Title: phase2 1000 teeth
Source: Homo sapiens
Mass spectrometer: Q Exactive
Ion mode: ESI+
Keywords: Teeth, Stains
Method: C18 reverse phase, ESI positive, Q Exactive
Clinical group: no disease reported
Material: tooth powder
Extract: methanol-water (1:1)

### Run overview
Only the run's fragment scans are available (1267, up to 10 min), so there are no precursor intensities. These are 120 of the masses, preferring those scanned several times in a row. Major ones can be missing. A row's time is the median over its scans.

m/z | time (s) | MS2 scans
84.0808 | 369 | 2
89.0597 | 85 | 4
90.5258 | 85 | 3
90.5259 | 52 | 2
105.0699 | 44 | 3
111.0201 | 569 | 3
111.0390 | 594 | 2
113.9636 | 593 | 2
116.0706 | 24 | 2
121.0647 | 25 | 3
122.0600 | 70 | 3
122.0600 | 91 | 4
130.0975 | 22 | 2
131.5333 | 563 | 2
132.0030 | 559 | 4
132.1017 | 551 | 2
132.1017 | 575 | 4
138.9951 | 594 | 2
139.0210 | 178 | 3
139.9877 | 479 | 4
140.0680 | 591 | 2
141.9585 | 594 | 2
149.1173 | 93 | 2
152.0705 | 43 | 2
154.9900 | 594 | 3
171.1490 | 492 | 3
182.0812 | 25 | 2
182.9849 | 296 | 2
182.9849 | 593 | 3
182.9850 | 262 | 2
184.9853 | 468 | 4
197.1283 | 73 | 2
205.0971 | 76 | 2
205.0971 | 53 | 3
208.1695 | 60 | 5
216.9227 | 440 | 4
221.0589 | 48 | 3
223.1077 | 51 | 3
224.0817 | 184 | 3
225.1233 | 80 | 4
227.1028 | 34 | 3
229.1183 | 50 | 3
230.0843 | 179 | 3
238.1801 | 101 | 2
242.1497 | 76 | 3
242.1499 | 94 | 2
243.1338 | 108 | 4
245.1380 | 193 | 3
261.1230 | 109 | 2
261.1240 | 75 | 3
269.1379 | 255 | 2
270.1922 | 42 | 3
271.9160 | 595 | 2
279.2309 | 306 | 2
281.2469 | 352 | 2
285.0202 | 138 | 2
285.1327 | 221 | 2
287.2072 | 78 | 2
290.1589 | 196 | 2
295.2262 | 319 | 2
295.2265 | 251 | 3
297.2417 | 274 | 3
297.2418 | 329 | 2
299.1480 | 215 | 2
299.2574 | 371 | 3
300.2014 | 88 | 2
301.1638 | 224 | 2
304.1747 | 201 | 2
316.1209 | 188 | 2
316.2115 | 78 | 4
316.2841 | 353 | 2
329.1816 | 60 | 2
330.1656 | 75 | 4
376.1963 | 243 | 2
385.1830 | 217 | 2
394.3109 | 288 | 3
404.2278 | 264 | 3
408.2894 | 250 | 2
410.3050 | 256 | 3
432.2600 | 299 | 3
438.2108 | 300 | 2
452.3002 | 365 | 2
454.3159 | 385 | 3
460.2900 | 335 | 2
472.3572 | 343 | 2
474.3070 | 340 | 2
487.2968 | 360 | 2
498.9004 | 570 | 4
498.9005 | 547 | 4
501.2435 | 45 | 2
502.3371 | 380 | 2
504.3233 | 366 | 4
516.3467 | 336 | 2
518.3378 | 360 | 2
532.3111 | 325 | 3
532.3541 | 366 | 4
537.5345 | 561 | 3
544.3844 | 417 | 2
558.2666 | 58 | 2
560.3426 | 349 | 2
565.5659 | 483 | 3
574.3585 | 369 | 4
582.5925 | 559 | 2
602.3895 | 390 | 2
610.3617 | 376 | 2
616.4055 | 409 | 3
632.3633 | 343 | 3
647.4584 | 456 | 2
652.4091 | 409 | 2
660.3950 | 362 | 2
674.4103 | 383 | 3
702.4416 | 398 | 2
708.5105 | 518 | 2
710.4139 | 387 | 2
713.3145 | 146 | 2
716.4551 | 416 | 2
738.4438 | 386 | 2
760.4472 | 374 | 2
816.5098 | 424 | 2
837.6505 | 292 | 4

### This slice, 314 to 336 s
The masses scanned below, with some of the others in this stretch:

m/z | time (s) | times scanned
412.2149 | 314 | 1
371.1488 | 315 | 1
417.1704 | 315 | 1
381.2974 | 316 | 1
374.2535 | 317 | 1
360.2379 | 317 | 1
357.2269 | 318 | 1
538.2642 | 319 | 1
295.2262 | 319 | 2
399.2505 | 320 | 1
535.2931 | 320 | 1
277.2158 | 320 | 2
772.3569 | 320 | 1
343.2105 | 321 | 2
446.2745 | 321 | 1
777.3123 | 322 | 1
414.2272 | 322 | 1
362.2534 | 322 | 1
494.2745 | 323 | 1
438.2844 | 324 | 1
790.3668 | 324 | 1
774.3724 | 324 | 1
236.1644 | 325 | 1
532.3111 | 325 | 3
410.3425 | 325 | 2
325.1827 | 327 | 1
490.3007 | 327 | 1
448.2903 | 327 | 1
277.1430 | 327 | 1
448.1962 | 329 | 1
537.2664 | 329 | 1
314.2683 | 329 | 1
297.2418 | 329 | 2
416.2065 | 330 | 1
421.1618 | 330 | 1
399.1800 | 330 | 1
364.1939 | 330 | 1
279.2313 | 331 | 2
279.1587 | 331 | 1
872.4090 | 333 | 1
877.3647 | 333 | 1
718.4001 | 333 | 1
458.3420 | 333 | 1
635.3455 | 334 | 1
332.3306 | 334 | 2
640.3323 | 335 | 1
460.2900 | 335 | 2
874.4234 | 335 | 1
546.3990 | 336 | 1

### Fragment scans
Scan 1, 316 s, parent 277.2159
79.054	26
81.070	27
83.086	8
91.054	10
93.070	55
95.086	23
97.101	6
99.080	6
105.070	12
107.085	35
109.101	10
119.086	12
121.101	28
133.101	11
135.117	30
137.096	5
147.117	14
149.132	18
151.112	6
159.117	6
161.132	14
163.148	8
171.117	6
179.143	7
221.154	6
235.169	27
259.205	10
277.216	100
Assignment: The ion is C18H29O2+.
Peak formulas, by exact mass: m/z 277.216 precursor; m/z 259.205 C18H27O+ (loss of H2O); m/z 235.169 C15H23O2+ (loss of C3H6); m/z 221.154 C14H21O2+ (loss of C4H8); m/z 179.143 C12H19O+ (loss of C6H10O); m/z 163.148 C12H19+; m/z 161.132 C12H17+; m/z 159.117 C12H15+; m/z 151.112 C10H15O+; m/z 149.132 C11H17+; m/z 147.117 C11H15+; m/z 137.096 C9H13O+; m/z 135.117 C10H15+; m/z 133.101 C10H13+; m/z 121.101 C9H13+; m/z 119.086 C9H11+; m/z 109.101 C8H13+; m/z 107.085 C8H11+; m/z 105.070 C8H9+; m/z 99.080 C6H11O+; m/z 97.101 C7H13+; m/z 95.086 C7H11+; m/z 93.070 C7H9+; m/z 91.054 C7H7+; m/z 83.086 C6H11+; m/z 81.070 C6H9+; m/z 79.054 C6H7+

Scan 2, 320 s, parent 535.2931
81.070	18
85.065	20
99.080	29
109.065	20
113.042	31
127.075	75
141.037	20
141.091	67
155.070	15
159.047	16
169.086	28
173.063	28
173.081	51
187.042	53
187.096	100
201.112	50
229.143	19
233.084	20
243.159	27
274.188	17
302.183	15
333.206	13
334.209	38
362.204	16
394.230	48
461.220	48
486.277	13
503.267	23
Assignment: Precursor loses CH4O to 503.267. Low-mass fragments fit 155.070 C8H11O3+, 141.091 C8H13O2+, 127.075 C7H11O2+, 109.065 C7H9O+, 99.080 C6H11O+, 85.065 C5H9O+, 81.070 C6H9+. No formula scored well. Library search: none.

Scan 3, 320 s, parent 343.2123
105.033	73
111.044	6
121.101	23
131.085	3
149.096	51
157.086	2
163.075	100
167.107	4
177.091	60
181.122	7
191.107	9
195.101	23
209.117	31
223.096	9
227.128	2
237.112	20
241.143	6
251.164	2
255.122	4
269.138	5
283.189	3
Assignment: Low-mass fragments fit 149.096 C10H13O+, 121.101 C9H13+, 111.044 C6H7O2+. Ranked ion formulas (unconfirmed): C18H31O6+ 0.24. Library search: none.

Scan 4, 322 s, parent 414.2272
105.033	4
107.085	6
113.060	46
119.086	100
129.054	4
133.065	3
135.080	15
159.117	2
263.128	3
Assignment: The ion is C24H32NO5+.
Peak formulas, by exact mass: m/z 135.080 C9H11O+; m/z 129.054 C6H9O3+; m/z 119.086 C9H11+; m/z 113.060 C6H9O2+; m/z 107.085 C8H11+

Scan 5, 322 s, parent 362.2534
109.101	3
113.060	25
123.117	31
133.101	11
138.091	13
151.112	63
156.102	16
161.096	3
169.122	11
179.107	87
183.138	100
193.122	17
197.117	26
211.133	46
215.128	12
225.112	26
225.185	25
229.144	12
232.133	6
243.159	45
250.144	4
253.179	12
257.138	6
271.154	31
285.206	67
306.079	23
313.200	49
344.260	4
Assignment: Ion formula probably C18H36NO6+.
Peak formulas, by exact mass: m/z 313.200 C17H29O5+; m/z 285.206 C16H29O4+ (loss of C2H7NO2); m/z 253.179 C15H25O3+; m/z 243.159 C13H23O4+; m/z 229.144 C12H21O4+; m/z 225.185 C14H25O2+; m/z 215.128 C11H19O4+; m/z 197.117 C11H17O3+; m/z 193.122 C12H17O2+; m/z 183.138 C11H19O2+; m/z 179.107 C11H15O2+; m/z 169.122 C10H17O2+; m/z 156.102 C8H14NO2+; m/z 151.112 C10H15O+; m/z 138.091 C8H12NO+; m/z 133.101 C10H13+; m/z 123.117 C9H15+; m/z 113.060 C6H9O2+

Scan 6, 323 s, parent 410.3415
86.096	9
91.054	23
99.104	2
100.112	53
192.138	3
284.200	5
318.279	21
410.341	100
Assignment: Ion formula probably C28H44NO+.
Possible structures for C28H44NO [M]+ (probability): dibenzyl-dodecyl-(2-hydroxyethyl)azanium, CCCCCCCCCCCC[N+](CCO)(Cc1ccccc1)Cc1ccccc1 (0.20); other (0.80)
Peak formulas, by exact mass: m/z 410.341 precursor; m/z 318.279 C21H36NO+ (loss of C7H8); m/z 284.200 C19H26NO+; m/z 192.138 C12H18NO+; m/z 100.112 C6H14N+; m/z 91.054 C7H7+; m/z 86.096 C5H12N+

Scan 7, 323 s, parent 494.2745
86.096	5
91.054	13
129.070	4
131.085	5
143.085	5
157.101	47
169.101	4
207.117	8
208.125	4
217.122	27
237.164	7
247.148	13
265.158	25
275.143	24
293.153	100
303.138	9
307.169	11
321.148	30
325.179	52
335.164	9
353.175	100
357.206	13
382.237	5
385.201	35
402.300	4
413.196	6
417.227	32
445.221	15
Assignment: Likely formula C26H36O8 ([M+NH4]+, ion C26H40NO8+). Much of the strong signal is not assigned to this ion.

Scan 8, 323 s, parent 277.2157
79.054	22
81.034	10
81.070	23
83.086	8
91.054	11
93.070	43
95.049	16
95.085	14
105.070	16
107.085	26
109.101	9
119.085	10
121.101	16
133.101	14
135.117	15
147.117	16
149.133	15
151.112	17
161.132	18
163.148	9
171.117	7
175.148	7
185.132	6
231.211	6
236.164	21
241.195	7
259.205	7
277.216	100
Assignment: The ion is C18H29O2+.
Peak formulas, by exact mass: m/z 277.216 precursor; m/z 259.205 C18H27O+ (loss of H2O); m/z 241.195 C18H25+ (loss of 2 H2O); m/z 231.211 C17H27+ (loss of CH2O2); m/z 175.148 C13H19+; m/z 163.148 C12H19+; m/z 161.132 C12H17+; m/z 151.112 C10H15O+; m/z 149.133 C11H17+; m/z 147.117 C11H15+; m/z 135.117 C10H15+; m/z 133.101 C10H13+; m/z 121.101 C9H13+; m/z 119.085 C9H11+; m/z 109.101 C8H13+; m/z 107.085 C8H11+; m/z 105.070 C8H9+; m/z 95.085 C7H11+; m/z 95.049 C6H7O+; m/z 93.070 C7H9+; m/z 91.054 C7H7+; m/z 83.086 C6H11+; m/z 81.070 C6H9+; m/z 81.034 C5H5O+; m/z 79.054 C6H7+

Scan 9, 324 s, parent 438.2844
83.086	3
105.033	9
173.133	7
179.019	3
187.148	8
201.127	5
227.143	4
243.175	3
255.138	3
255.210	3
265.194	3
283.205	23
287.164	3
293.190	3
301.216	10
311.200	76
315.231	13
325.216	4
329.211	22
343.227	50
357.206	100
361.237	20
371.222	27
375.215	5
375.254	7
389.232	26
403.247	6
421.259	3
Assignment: Likely formula C24H36O6 ([M+NH4]+, ion C24H40NO6+). Likely class: Prenol lipids.
Peak formulas, by exact mass: m/z 403.247 C24H35O5+ (loss of H2O + NH3); m/z 389.232 C23H33O5+; m/z 375.254 C23H35O4+ (loss of CH5NO2); m/z 375.215 C22H31O5+; m/z 371.222 C23H31O4+; m/z 361.237 C22H33O4+ (loss of C2H7NO2); m/z 357.206 C22H29O4+; m/z 343.227 C22H31O3+; m/z 329.211 C21H29O3+; m/z 315.231 C21H31O2+; m/z 311.200 C21H27O2+; m/z 301.216 C20H29O2+; m/z 227.143 C16H19O+; m/z 201.127 C14H17O+; m/z 187.148 C14H19+; m/z 173.133 C13H17+; m/z 105.033 C7H5O+

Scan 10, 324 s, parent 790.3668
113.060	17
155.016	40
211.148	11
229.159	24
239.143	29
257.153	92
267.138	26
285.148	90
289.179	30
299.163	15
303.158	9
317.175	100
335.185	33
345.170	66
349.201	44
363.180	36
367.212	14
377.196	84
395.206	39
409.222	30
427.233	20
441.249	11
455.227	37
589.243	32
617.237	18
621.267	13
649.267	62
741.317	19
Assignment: Low-mass fragments fit 113.060 C6H9O2+. No formula scored well. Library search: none.

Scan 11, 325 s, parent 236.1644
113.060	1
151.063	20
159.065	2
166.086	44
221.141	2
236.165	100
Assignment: The ion is C14H22NO2+. Likely class: Benzene and substituted derivatives.
Peak formulas, by exact mass: m/z 236.165 precursor; m/z 166.086 C9H12NO2+ (loss of C5H10); m/z 151.063 C8H9NO2+•

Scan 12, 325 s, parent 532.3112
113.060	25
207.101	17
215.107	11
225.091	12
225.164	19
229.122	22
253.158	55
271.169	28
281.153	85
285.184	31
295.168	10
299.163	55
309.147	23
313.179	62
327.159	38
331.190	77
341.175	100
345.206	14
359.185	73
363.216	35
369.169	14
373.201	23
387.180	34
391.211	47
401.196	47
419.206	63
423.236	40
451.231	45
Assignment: Low-mass fragments fit 113.060 C6H9O2+. No formula scored well. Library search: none.

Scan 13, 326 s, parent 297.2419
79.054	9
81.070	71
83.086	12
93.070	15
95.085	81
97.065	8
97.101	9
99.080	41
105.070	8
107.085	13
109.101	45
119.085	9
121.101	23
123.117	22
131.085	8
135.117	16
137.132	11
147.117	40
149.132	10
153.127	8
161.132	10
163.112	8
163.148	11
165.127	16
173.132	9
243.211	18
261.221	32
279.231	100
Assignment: The ion is C18H33O3+.
Peak formulas, by exact mass: m/z 279.231 C18H31O2+ (loss of H2O); m/z 261.221 C18H29O+ (loss of 2 H2O); m/z 243.211 C18H27+ (loss of 3 H2O); m/z 165.127 C11H17O+; m/z 163.148 C12H19+; m/z 163.112 C11H15O+; m/z 161.132 C12H17+; m/z 153.127 C10H17O+; m/z 149.132 C11H17+; m/z 147.117 C11H15+; m/z 137.132 C10H17+; m/z 135.117 C10H15+; m/z 131.085 C10H11+; m/z 123.117 C9H15+; m/z 121.101 C9H13+; m/z 119.085 C9H11+; m/z 109.101 C8H13+; m/z 107.085 C8H11+; m/z 105.070 C8H9+; m/z 99.080 C6H11O+; m/z 97.101 C7H13+; m/z 97.065 C6H9O+; m/z 95.085 C7H11+; m/z 93.070 C7H9+; m/z 83.086 C6H11+; m/z 81.070 C6H9+; m/z 79.054 C6H7+

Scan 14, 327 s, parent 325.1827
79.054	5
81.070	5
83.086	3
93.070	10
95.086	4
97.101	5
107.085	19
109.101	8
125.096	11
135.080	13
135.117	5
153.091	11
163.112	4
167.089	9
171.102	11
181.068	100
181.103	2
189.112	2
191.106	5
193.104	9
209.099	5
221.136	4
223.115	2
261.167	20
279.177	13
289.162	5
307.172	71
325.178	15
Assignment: The ion is C18H29O3S+. Likely class: Organooxygen compounds.
Peak formulas, by exact mass: m/z 307.172 C18H27O2S+ (loss of H2O); m/z 289.162 C18H25OS+ (loss of 2 H2O); m/z 279.177 C17H27OS+ (loss of CH2O2); m/z 261.167 C17H25S+ (loss of CH2O2 + H2O); m/z 209.099 C12H17OS+; m/z 193.104 C12H17S+; m/z 191.106 C12H15O2+; m/z 181.068 C10H13OS+; m/z 171.102 C9H15O3+; m/z 167.089 C10H15S+; m/z 163.112 C11H15O+; m/z 153.091 C9H13O2+; m/z 135.117 C10H15+; m/z 135.080 C9H11O+; m/z 125.096 C8H13O+; m/z 109.101 C8H13+; m/z 107.085 C8H11+; m/z 97.101 C7H13+; m/z 95.086 C7H11+; m/z 93.070 C7H9+; m/z 81.070 C6H9+; m/z 79.054 C6H7+

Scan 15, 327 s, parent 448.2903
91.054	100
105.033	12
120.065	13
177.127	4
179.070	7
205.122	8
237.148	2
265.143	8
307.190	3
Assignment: Ranked ion formulas (unconfirmed): C22H42NO8+ 0.82. The first would be C22H38O8 as [M+NH4]+. If C22H42NO8+: assigned product ions: 205.122 C13H17O2+, 179.070 C10H11O3+, 105.033 C7H5O+, 91.054 C7H7+. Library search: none.

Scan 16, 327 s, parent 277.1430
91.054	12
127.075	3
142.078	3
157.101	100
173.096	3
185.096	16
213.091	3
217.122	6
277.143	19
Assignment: The ion is C16H21O4+.
Peak formulas, by exact mass: m/z 277.143 precursor; m/z 217.122 C14H17O2+ (loss of C2H4O2); m/z 185.096 C13H13O+ (loss of C3H8O3); m/z 157.101 C12H13+; m/z 91.054 C7H7+

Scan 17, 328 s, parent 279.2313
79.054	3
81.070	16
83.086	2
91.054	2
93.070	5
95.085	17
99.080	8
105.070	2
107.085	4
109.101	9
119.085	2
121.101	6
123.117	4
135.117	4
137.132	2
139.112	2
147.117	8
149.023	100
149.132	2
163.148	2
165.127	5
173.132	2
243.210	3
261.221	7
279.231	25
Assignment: The ion is C18H31O2+. Much of the strong signal is not assigned to this ion.

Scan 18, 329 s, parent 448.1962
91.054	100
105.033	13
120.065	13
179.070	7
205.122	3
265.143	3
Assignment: Best formula C23H26O8 as [M+NH4]+; not identified further.
Peak formulas, by exact mass: m/z 179.070 C10H11O3+; m/z 105.033 C7H5O+; m/z 91.054 C7H7+

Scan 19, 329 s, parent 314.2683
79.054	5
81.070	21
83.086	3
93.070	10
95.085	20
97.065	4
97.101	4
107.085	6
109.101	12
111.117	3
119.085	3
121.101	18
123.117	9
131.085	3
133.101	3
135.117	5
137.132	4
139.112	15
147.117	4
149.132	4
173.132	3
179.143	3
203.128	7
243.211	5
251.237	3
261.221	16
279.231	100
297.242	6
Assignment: The ion is C18H36NO3+.
Peak formulas, by exact mass: m/z 297.242 C18H33O3+ (loss of NH3); m/z 279.231 C18H31O2+ (loss of H2O + NH3); m/z 261.221 C18H29O+ (loss of 2 H2O + NH3); m/z 243.211 C18H27+; m/z 149.132 C11H17+; m/z 139.112 C9H15O+; m/z 137.132 C10H17+; m/z 135.117 C10H15+; m/z 123.117 C9H15+; m/z 121.101 C9H13+; m/z 109.101 C8H13+; m/z 107.085 C8H11+; m/z 97.101 C7H13+; m/z 95.085 C7H11+; m/z 93.070 C7H9+; m/z 81.070 C6H9+; m/z 79.054 C6H7+

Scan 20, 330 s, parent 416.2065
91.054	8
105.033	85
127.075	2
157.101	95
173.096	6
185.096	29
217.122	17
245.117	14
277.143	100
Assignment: The ion is C23H30NO6+. Likely class: Benzene and substituted derivatives.
Peak formulas, by exact mass: m/z 277.143 C16H21O4+; m/z 245.117 C15H17O3+; m/z 217.122 C14H17O2+; m/z 185.096 C13H13O+; m/z 173.096 C12H13O+; m/z 157.101 C12H13+; m/z 105.033 C7H5O+; m/z 91.054 C7H7+

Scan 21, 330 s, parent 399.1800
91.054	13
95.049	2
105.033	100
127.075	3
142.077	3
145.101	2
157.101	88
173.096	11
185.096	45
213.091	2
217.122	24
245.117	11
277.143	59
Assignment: Ion formula probably C23H27O6+.
Peak formulas, by exact mass: m/z 277.143 C16H21O4+; m/z 245.117 C15H17O3+; m/z 217.122 C14H17O2+; m/z 185.096 C13H13O+; m/z 173.096 C12H13O+; m/z 157.101 C12H13+; m/z 105.033 C7H5O+; m/z 91.054 C7H7+

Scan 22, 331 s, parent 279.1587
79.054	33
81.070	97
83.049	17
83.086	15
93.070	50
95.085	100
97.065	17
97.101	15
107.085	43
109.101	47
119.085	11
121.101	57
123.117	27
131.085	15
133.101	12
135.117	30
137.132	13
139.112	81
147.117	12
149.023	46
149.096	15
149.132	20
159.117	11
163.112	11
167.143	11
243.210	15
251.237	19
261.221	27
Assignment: Likely formula C16H22O4 ([M+H]+, ion C16H23O4+).
Peak formulas, by exact mass: m/z 167.143 C11H19O+; m/z 163.112 C11H15O+; m/z 159.117 C12H15+; m/z 149.132 C11H17+; m/z 149.096 C10H13O+; m/z 149.023 C8H5O3+; m/z 147.117 C11H15+; m/z 139.112 C9H15O+; m/z 137.132 C10H17+; m/z 135.117 C10H15+; m/z 133.101 C10H13+; m/z 131.085 C10H11+; m/z 123.117 C9H15+; m/z 121.101 C9H13+; m/z 119.085 C9H11+; m/z 109.101 C8H13+; m/z 107.085 C8H11+; m/z 97.101 C7H13+; m/z 97.065 C6H9O+; m/z 95.085 C7H11+; m/z 93.070 C7H9+; m/z 83.086 C6H11+; m/z 83.049 C5H7O+; m/z 81.070 C6H9+; m/z 79.054 C6H7+

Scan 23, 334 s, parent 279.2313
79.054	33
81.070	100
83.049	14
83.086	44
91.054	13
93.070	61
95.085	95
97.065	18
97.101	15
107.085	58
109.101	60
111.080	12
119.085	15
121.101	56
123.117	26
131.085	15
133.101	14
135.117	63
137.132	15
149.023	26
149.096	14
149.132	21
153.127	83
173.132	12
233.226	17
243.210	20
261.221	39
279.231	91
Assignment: The ion is C18H31O2+. Likely class: Fatty Acyls.
Peak formulas, by exact mass: m/z 279.231 precursor; m/z 261.221 C18H29O+ (loss of H2O); m/z 243.210 C18H27+ (loss of 2 H2O); m/z 233.226 C17H29+ (loss of CH2O2); m/z 153.127 C10H17O+; m/z 149.132 C11H17+; m/z 149.096 C10H13O+; m/z 137.132 C10H17+; m/z 135.117 C10H15+; m/z 133.101 C10H13+; m/z 131.085 C10H11+; m/z 123.117 C9H15+; m/z 121.101 C9H13+; m/z 119.085 C9H11+; m/z 111.080 C7H11O+; m/z 109.101 C8H13+; m/z 107.085 C8H11+; m/z 97.101 C7H13+; m/z 97.065 C6H9O+; m/z 95.085 C7H11+; m/z 93.070 C7H9+; m/z 91.054 C7H7+; m/z 83.086 C6H11+; m/z 83.049 C5H7O+; m/z 81.070 C6H9+; m/z 79.054 C6H7+

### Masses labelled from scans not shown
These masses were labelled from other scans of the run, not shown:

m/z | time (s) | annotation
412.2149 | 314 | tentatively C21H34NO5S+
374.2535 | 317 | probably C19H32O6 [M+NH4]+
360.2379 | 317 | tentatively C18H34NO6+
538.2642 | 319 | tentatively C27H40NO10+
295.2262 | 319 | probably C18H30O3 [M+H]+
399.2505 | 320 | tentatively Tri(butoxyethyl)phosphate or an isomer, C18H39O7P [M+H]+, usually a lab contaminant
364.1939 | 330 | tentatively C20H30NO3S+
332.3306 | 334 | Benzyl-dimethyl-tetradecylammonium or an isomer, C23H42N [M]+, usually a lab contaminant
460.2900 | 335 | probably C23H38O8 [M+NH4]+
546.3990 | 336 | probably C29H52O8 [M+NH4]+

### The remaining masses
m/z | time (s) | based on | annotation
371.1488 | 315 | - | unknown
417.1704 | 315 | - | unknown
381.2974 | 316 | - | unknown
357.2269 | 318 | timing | probably [M+H]+ of the molecule that gives 374.2535 (C19H32O6)
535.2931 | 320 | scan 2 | unknown
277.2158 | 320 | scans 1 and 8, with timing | probably [M+H-H2O]+ of the molecule that gives 295.2262 (C18H30O3)
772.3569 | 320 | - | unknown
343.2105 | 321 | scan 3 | unknown
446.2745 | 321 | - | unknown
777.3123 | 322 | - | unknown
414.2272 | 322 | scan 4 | C24H32NO5+
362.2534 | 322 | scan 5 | tentatively C18H36NO6+
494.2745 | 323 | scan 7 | probably C26H36O8 [M+NH4]+ (the spectrum may be mixed)
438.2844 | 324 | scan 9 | probably C24H36O6 [M+NH4]+
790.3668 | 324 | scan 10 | unknown
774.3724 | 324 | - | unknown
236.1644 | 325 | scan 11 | C14H22NO2+
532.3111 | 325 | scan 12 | unknown
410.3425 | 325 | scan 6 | tentatively C28H44NO+
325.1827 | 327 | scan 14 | C18H29O3S+
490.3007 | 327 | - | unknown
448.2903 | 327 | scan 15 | unknown
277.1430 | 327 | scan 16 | C16H21O4+
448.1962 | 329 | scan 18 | probably C23H26O8 [M+NH4]+
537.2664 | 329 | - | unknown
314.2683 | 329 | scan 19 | C18H36NO3+
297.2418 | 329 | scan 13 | C18H33O3+
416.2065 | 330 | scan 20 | C23H30NO6+
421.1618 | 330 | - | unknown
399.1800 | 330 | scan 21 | tentatively C23H27O6+
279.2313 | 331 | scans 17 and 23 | probably C18H31O2+ (the spectrum may be mixed)
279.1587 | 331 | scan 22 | probably C16H22O4 [M+H]+
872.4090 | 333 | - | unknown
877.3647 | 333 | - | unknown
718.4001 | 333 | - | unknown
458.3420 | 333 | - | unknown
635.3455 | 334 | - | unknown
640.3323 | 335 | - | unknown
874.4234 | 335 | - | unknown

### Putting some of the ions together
- At 317 s, 2 masses probably come from one molecule, C19H32O6: 374.2535 [M+NH4]+ and 357.2269 [M+H]+.
- At 319 s, 2 masses probably come from one molecule, C18H30O3: 295.2262 [M+H]+ and 277.2158 [M+H-H2O]+.